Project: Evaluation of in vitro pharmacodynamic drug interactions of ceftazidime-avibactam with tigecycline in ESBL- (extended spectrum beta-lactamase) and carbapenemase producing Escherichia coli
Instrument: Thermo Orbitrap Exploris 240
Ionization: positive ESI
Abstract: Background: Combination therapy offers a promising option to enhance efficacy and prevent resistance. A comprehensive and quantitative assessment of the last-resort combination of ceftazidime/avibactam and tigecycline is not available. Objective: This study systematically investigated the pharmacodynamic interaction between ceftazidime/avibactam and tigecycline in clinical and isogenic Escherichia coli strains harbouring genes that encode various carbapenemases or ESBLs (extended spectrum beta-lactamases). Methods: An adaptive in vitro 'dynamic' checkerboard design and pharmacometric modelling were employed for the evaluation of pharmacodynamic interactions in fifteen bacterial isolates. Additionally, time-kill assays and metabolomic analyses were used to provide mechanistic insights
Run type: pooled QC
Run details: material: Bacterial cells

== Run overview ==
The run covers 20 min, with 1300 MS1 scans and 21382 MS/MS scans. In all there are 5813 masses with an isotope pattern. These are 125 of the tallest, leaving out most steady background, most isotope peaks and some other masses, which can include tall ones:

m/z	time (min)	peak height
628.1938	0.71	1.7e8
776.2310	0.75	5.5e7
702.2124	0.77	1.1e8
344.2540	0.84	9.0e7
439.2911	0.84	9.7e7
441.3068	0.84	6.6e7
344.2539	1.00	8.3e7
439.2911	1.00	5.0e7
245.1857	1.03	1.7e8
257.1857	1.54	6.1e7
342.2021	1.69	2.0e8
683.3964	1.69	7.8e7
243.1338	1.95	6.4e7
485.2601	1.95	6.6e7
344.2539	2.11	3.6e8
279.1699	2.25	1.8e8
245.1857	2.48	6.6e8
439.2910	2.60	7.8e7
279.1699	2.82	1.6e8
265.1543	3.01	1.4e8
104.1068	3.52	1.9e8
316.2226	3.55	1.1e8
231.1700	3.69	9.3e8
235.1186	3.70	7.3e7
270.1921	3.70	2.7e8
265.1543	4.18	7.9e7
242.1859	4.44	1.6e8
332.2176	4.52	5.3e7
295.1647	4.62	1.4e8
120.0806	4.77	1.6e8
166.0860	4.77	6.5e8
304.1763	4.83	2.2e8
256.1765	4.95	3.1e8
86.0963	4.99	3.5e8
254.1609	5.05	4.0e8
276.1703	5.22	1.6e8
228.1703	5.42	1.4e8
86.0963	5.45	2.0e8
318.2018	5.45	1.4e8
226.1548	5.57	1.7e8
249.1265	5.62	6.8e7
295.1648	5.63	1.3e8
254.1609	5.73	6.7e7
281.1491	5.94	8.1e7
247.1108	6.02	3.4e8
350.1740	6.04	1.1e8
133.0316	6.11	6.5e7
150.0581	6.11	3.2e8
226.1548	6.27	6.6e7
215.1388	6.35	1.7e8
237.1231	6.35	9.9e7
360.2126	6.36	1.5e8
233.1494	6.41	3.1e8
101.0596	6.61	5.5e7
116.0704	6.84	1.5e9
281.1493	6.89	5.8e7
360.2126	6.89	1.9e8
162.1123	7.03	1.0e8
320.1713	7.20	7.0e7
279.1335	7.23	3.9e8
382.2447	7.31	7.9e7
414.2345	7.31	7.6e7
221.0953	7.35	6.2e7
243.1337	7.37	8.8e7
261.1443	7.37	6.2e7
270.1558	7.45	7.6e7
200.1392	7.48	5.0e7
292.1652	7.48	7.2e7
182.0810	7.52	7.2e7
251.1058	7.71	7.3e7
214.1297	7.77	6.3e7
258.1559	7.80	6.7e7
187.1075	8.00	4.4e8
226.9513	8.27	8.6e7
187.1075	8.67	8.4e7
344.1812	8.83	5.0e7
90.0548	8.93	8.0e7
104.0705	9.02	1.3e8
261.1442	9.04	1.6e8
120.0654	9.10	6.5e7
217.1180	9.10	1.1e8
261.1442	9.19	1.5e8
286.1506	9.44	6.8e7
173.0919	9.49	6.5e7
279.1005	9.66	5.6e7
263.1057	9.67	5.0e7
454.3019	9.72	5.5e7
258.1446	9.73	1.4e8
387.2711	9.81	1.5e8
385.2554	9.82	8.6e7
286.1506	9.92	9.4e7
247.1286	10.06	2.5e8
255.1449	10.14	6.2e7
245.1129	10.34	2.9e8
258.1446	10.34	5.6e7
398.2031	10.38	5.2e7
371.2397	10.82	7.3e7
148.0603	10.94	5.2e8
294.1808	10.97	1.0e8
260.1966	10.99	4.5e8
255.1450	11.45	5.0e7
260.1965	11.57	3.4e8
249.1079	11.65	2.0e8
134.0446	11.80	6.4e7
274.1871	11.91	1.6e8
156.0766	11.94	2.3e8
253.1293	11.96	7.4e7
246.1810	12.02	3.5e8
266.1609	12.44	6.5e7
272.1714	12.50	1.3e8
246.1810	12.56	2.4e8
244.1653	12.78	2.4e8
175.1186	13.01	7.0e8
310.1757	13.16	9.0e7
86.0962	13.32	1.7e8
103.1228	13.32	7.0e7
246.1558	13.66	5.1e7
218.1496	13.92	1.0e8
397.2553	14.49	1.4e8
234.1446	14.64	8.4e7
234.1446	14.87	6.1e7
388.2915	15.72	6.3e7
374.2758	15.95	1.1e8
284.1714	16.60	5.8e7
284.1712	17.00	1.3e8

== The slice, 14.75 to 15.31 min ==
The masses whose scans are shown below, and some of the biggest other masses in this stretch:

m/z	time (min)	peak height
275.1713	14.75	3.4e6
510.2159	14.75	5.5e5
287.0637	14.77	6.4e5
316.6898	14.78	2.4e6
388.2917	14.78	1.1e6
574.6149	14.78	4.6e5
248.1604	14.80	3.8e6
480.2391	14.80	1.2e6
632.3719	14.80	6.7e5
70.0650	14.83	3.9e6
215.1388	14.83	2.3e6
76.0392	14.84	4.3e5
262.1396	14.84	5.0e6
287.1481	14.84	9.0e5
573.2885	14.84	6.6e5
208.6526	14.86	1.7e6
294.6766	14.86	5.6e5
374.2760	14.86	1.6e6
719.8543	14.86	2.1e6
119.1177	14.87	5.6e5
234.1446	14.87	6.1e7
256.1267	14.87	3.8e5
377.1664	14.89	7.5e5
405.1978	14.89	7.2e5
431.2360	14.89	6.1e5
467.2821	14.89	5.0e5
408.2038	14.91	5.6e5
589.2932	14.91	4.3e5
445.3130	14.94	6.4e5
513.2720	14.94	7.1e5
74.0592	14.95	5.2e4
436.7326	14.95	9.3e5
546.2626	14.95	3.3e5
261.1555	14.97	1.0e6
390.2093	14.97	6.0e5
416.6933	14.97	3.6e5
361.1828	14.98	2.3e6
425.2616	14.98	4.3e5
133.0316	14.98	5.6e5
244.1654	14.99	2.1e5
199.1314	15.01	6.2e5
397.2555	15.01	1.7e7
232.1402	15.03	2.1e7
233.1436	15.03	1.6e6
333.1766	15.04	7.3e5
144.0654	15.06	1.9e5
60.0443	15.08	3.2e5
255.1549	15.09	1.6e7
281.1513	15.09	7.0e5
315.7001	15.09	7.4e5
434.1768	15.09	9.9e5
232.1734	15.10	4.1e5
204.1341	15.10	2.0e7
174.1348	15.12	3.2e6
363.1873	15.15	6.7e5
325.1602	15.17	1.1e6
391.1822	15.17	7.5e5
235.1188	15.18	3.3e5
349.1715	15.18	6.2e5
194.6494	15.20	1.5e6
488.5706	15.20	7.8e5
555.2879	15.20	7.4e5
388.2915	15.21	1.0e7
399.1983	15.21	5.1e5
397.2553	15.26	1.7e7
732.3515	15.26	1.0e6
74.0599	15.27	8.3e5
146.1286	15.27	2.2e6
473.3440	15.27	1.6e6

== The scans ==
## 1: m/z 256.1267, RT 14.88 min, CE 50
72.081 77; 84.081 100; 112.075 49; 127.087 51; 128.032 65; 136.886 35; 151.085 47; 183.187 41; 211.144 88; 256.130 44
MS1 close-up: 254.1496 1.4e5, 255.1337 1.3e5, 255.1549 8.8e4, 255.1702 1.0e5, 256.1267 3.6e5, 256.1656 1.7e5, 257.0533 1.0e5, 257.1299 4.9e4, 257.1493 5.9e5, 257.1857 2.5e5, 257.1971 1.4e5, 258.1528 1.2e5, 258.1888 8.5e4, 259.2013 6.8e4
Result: [M+Na]+ of C9H19N3O4; a weak lead is Lysyl-serine, NCCCCC(N)C(=O)NC(CO)C(=O)O or something close to it.

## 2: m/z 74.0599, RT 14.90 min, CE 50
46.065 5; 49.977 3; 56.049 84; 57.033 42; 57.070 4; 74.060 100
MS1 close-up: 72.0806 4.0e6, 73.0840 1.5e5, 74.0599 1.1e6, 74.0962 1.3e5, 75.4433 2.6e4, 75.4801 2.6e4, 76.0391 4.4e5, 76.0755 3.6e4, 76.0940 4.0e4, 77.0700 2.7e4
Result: C3H8NO+; most likely C3H7NO as [M+H]+. No structure assigned.
Structure candidates for C3H7NO [M+H]+, most likely first:
  Aminoacetone, CC(=O)CN 39%
  Propanamide, CCC(N)=O 9%
  2-aminoprop-2-en-1-ol, C=C(N)CO 3%
  something else 49%

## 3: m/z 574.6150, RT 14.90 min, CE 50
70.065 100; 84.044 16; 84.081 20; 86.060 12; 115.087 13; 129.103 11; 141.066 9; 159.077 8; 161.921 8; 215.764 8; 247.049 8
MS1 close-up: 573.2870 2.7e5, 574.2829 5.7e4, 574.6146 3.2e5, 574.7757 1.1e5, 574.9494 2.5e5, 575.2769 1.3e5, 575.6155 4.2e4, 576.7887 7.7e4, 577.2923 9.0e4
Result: Small ions: 115.087 C5H11N2O+, 86.060 C4H8NO+, 84.081 C5H10N+, 84.044 C4H6NO+, 70.065 C4H8N+. Possible markers: 84.081 (lysine or pipecolate immonium), 84.044 (glutamate or glutamine fragment), 70.065 (proline immonium). The spectrum may be mixed.

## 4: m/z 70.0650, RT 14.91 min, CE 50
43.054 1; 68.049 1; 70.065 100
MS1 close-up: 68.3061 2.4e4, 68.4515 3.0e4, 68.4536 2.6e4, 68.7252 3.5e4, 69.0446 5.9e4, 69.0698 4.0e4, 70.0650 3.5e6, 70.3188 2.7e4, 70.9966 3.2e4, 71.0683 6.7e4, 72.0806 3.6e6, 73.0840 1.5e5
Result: Ion formula C4H8N+; adduct and structure open.

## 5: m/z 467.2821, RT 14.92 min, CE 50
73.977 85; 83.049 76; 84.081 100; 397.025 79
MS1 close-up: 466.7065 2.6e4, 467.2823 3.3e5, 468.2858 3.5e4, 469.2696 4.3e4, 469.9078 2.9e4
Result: Appears at about the same time as scan 1, and the two masses fit one molecule, C9H19N3O4, as [M+Na]+ there and [2M+H]+ here. Going by this scan only: [2M+H]+ of C9H19N3O4; a weak lead is Seryl-lysine, NCCCCC(NC(=O)C(N)CO)C(=O)O or something close to it. This ion alone may not settle the call.

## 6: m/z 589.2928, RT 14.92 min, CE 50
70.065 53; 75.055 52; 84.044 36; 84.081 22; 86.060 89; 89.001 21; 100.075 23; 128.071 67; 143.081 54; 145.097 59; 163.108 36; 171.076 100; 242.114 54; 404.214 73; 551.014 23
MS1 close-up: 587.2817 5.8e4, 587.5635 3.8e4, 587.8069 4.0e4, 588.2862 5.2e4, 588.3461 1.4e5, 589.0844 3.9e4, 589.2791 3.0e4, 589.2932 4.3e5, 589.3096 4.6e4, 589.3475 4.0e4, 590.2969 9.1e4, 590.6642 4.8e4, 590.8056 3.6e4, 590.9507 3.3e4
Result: Best ion formula, uncertain: C23H41N8O10+.

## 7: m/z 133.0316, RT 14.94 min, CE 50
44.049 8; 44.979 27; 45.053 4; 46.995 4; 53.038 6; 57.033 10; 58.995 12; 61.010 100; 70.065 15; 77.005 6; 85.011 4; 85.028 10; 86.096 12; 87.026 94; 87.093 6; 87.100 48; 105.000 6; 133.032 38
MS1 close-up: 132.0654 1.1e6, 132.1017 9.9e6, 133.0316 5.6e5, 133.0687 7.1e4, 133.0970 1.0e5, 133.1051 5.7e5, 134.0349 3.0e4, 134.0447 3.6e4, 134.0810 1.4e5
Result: Precursor loses CH2O2 to 87.026. Small ions: 85.028 C4H5O2+, 57.033 C3H5O+, 53.038 C4H5+. The spectrum may be mixed.

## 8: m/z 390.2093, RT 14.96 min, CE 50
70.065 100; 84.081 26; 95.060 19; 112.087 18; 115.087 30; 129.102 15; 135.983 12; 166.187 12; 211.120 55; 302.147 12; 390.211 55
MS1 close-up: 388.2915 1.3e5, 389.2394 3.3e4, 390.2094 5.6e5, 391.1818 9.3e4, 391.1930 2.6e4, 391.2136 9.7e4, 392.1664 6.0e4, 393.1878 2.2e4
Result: C14H28N7O6+; most likely C14H27N7O6 as [M+H]+. No structure assigned.

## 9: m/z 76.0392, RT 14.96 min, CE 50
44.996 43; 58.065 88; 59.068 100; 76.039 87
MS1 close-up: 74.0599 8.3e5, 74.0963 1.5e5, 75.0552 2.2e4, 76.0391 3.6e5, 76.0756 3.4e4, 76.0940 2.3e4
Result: Best ion formula, uncertain: C2H6NO2+.

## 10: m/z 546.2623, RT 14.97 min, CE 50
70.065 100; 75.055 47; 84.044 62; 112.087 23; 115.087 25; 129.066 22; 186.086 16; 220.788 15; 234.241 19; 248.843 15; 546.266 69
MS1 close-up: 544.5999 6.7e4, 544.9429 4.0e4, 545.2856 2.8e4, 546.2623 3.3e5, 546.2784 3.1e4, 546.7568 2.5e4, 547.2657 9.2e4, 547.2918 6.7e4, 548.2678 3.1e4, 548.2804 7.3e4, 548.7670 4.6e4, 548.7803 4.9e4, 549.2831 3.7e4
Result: Best ion formula, uncertain: C20H36N9O9+.

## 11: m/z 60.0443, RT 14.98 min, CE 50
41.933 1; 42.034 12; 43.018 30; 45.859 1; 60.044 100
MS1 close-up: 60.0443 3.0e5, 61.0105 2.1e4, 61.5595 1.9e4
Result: Ion formula C2H6NO+; adduct and structure open. Possibly formed in the source.

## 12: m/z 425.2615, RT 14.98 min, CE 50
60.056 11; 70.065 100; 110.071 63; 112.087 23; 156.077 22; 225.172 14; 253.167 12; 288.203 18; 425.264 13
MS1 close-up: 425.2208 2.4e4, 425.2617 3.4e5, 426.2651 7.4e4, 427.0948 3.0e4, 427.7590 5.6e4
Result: [M+H]+ of C18H32N8O4; a weak lead is CCC(C)C(NC(=O)C(N)CCCN=C(N)N)C(=O)NC(Cc1cnc[nH]1)C(=O)O or something close to it. Likely class: Polypeptides.

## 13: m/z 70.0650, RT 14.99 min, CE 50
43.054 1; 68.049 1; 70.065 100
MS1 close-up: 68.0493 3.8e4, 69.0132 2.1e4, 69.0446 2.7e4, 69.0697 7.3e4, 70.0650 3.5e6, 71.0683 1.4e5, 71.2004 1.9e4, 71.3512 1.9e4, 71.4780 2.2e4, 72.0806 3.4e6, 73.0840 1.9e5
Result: Ion formula C4H8N+; adduct and structure open.

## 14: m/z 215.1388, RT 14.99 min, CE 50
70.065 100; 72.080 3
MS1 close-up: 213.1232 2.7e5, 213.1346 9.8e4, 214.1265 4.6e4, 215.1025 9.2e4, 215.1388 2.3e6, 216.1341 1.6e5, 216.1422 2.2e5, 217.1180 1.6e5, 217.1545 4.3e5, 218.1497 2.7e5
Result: Likely H-Pro-Val-OH, CC(C)C(NC(=O)C1CCCN1)C(=O)O or a close isomer (C10H18N2O3, [M+H]+). Likely class: Carboxylic acids and derivatives.

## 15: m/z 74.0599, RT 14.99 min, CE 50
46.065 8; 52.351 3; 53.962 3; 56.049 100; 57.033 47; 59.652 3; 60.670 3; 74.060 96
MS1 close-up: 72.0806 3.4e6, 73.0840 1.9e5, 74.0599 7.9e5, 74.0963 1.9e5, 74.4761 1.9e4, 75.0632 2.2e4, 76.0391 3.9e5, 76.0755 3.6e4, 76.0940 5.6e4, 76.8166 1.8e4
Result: C3H8NO+; most likely C3H7NO as [M+H]+. No structure assigned.
Structure candidates for C3H7NO [M+H]+, most likely first:
  Aminoacetone, CC(=O)CN 39%
  Propanamide, CCC(N)=O 9%
  2-aminoprop-2-en-1-ol, C=C(N)CO 3%
  something else 49%

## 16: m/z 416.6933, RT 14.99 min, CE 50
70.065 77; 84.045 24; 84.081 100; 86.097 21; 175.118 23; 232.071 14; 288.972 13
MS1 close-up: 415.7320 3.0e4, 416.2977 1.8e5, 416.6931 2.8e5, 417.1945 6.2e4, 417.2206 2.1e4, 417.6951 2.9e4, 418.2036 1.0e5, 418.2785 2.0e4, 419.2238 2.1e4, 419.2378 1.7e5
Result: Small ions: 86.097 C5H12N+, 84.081 C5H10N+, 84.045 C4H6NO+, 70.065 C4H8N+. Possible markers: 86.097 (leucine or isoleucine immonium), 84.081 (lysine or pipecolate immonium), 84.045 (glutamate or glutamine fragment).

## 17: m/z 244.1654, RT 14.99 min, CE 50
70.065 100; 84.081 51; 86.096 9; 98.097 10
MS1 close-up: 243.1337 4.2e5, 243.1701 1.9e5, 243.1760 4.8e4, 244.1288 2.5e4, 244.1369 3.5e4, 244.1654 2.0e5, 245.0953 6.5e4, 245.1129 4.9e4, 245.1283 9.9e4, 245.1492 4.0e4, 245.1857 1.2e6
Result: C11H22N3O3+; most likely C11H21N3O3 as [M+H]+. No structure assigned. Likely class: Carboxylic acids and derivatives.

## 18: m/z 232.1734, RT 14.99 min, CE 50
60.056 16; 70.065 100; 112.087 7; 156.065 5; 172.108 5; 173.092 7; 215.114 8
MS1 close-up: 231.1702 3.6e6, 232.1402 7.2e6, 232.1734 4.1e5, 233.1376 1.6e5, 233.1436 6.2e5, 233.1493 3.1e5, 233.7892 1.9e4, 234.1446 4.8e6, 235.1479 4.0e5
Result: C11H23N2O3+; most likely C11H22N2O3 as [M+H]+. No structure assigned. Likely class: Carboxylic acids and derivatives. What was isolated is the M+1 isotope of that ion. The spectrum may be mixed.

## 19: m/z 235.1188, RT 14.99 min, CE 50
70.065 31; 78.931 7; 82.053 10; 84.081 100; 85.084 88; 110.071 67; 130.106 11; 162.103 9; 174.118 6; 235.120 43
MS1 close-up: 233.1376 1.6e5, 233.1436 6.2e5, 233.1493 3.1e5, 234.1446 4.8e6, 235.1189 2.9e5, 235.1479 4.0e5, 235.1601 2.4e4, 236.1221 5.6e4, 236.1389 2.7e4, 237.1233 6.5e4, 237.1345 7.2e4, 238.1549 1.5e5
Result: Likely Cyclo(his-pro), O=C1C(Cc2cnc[nH]2)N=C(O)C2CCCN12 (C11H14N4O2, [M+H]+). Likely class: Carboxylic acids and derivatives. The spectrum may be mixed.
Structure candidates for C11H14N4O2 [M+H]+, most likely first:
  Cyclo(his-pro), O=C1C(Cc2cnc[nH]2)N=C(O)C2CCCN12 87%
  something else 13%

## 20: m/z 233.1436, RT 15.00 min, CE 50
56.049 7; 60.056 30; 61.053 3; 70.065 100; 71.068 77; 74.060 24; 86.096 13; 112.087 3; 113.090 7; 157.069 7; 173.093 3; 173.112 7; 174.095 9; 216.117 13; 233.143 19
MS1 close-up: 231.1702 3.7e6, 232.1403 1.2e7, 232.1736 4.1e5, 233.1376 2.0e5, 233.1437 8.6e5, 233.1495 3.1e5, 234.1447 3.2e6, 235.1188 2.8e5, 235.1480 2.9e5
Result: [M+H]+ of C8H17N5O3; a weak lead is Arginylglycine, N=C(N)NCCCC(N)C(=O)NCC(=O)O or something close to it. Likely class: Carboxylic acids and derivatives. What was isolated is the M+1 isotope of that ion.

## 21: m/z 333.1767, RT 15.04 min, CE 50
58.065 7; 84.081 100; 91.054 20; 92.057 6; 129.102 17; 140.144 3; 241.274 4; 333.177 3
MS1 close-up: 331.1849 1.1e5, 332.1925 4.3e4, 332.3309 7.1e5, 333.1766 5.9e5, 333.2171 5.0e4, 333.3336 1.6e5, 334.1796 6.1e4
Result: C13H25N4O6+; most likely C13H24N4O6 as [M+H]+. No structure assigned.

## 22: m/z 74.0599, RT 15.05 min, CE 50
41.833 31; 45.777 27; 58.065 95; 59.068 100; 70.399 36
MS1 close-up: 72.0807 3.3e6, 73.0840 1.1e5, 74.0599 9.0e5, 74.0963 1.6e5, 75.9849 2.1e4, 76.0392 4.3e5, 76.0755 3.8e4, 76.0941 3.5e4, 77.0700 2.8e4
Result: Ion formula C3H8NO+; adduct and structure open. This scan alone may not settle the call. Some main peaks are unassigned, so the spectrum may be mixed.

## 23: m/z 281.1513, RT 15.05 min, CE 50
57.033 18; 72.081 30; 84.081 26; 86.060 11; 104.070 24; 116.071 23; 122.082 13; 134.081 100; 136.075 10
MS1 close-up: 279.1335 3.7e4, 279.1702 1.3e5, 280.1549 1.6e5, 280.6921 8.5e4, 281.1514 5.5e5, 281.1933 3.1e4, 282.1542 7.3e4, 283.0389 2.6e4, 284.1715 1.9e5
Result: Small ions: 134.081 C5H12NO3+, 116.071 C5H10NO2+, 104.070 C4H10NO2+, 84.081 C5H10N+, 72.081 C4H10N+. Possible markers: 84.081 (lysine or pipecolate immonium).

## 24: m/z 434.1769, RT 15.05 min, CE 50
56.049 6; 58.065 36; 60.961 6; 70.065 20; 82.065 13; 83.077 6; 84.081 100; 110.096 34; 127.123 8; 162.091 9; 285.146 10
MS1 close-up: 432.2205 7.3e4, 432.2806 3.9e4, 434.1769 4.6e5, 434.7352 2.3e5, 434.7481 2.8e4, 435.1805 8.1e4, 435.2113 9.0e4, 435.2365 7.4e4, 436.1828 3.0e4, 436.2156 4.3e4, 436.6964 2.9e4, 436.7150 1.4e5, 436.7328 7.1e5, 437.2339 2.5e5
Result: Candidate ion formulas, none certain: C17H28N3O10+, score 0.56; C18H32N3O5S2+, score 0.26. If right, neutral C17H27N3O10, [M+H]+. Small ions: 110.096 C7H12N+, 84.081 C5H10N+, 82.065 C5H8N+, 70.065 C4H8N+, 58.065 C3H8N+. Possible markers: 84.081 (lysine or pipecolate immonium), 70.065 (proline immonium).

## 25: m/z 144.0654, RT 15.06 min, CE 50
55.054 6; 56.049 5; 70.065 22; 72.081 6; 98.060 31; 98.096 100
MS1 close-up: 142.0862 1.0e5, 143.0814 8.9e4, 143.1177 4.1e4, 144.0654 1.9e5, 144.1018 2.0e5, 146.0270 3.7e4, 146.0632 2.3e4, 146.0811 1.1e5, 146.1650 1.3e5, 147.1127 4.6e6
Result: C6H10NO3+; most likely C6H9NO3 as [M+H]+. No structure assigned. Some main peaks are unassigned, so the spectrum may be mixed. The spectrum may be mixed.

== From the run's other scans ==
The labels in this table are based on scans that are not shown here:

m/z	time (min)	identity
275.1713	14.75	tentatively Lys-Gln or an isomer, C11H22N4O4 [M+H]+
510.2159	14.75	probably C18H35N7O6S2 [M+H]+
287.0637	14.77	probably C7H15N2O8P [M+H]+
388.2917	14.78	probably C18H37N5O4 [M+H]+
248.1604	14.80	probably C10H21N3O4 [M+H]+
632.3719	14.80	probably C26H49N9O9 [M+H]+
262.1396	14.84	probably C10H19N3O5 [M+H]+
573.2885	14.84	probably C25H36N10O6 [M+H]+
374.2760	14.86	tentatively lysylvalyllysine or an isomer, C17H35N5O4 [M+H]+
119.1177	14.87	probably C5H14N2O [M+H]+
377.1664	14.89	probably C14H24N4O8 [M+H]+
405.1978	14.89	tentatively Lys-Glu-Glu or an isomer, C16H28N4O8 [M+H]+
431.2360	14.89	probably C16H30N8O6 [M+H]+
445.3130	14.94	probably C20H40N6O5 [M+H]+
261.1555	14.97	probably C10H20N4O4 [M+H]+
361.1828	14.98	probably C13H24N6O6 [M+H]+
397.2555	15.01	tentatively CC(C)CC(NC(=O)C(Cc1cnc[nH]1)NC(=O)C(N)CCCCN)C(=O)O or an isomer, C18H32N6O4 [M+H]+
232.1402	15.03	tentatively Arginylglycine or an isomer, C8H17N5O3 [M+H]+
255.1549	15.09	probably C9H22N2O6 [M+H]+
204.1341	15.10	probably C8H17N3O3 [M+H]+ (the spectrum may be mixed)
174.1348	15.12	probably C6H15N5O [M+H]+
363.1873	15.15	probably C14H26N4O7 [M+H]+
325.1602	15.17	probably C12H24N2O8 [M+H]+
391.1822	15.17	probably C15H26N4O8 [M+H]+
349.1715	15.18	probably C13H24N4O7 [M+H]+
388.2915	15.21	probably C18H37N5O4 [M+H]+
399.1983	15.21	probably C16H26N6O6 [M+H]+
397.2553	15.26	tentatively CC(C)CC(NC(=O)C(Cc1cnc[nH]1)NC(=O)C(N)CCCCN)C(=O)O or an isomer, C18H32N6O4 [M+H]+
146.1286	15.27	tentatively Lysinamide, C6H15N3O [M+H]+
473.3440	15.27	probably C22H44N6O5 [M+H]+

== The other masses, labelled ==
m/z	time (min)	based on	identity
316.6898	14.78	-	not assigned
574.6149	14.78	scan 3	not assigned
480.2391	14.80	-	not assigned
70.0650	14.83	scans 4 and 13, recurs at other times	C4H8N+ (perhaps background, or a peak's tail)
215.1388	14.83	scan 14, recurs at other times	likely H-Pro-Val-OH or an isomer, C10H18N2O3 [M+H]+ (perhaps background, or a peak's tail)
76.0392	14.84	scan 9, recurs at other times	tentatively C2H6NO2+ (perhaps background, or a peak's tail)
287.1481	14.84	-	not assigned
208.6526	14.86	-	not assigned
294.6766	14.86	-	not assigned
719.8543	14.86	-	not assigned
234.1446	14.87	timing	probably [M+H]+ of the molecule that gives 256.1267 (tentatively Lysyl-serine or an isomer)
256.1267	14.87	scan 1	tentatively Lysyl-serine or an isomer, C9H19N3O4 [M+Na]+
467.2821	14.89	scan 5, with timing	tentatively Seryl-lysine or an isomer, C9H19N3O4 [2M+H]+, though it may just be [2M+H]+ of the molecule that gives 256.1267 (tentatively Lysyl-serine or an isomer)
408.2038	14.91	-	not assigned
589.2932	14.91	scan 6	tentatively C23H41N8O10+
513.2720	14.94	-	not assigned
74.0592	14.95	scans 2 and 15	probably C3H7NO [M+H]+
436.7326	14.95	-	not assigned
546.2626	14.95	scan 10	tentatively C20H36N9O9+
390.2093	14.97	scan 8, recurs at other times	probably C14H27N7O6 [M+H]+ (perhaps background, or a peak's tail)
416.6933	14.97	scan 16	not assigned
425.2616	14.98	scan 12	tentatively CCC(C)C(NC(=O)C(N)CCCN=C(N)N)C(=O)NC(Cc1cnc[nH]1)C(=O)O or an isomer, C18H32N8O4 [M+H]+
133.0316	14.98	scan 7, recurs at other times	not assigned (perhaps background, or a peak's tail)
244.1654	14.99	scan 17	probably C11H21N3O3 [M+H]+
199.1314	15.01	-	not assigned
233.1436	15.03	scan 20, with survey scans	probably an isotope peak of 232.1402
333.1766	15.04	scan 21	probably C13H24N4O6 [M+H]+
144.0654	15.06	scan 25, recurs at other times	probably C6H9NO3 [M+H]+ (the spectrum may be mixed) (perhaps background, or a peak's tail)
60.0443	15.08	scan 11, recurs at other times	C2H6NO+ (perhaps background, or a peak's tail)
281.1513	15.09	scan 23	not assigned
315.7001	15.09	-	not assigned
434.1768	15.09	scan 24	not assigned
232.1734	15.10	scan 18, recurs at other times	perhaps an isotope peak of C11H23N2O3+ (perhaps background, or a peak's tail)
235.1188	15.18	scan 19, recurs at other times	likely Cyclo(his-pro), C11H14N4O2 [M+H]+ (the spectrum may be mixed) (perhaps background, or a peak's tail)
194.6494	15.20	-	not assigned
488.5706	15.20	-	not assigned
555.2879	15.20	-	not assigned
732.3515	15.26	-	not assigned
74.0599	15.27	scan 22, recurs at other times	probably C3H8NO+ (the spectrum may be mixed) (perhaps background, or a peak's tail)

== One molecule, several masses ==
- At 14.87 min, 2 masses probably come from one molecule, tentatively Lysyl-serine or an isomer (C9H19N3O4): 256.1267 [M+Na]+ and 234.1446 [M+H]+.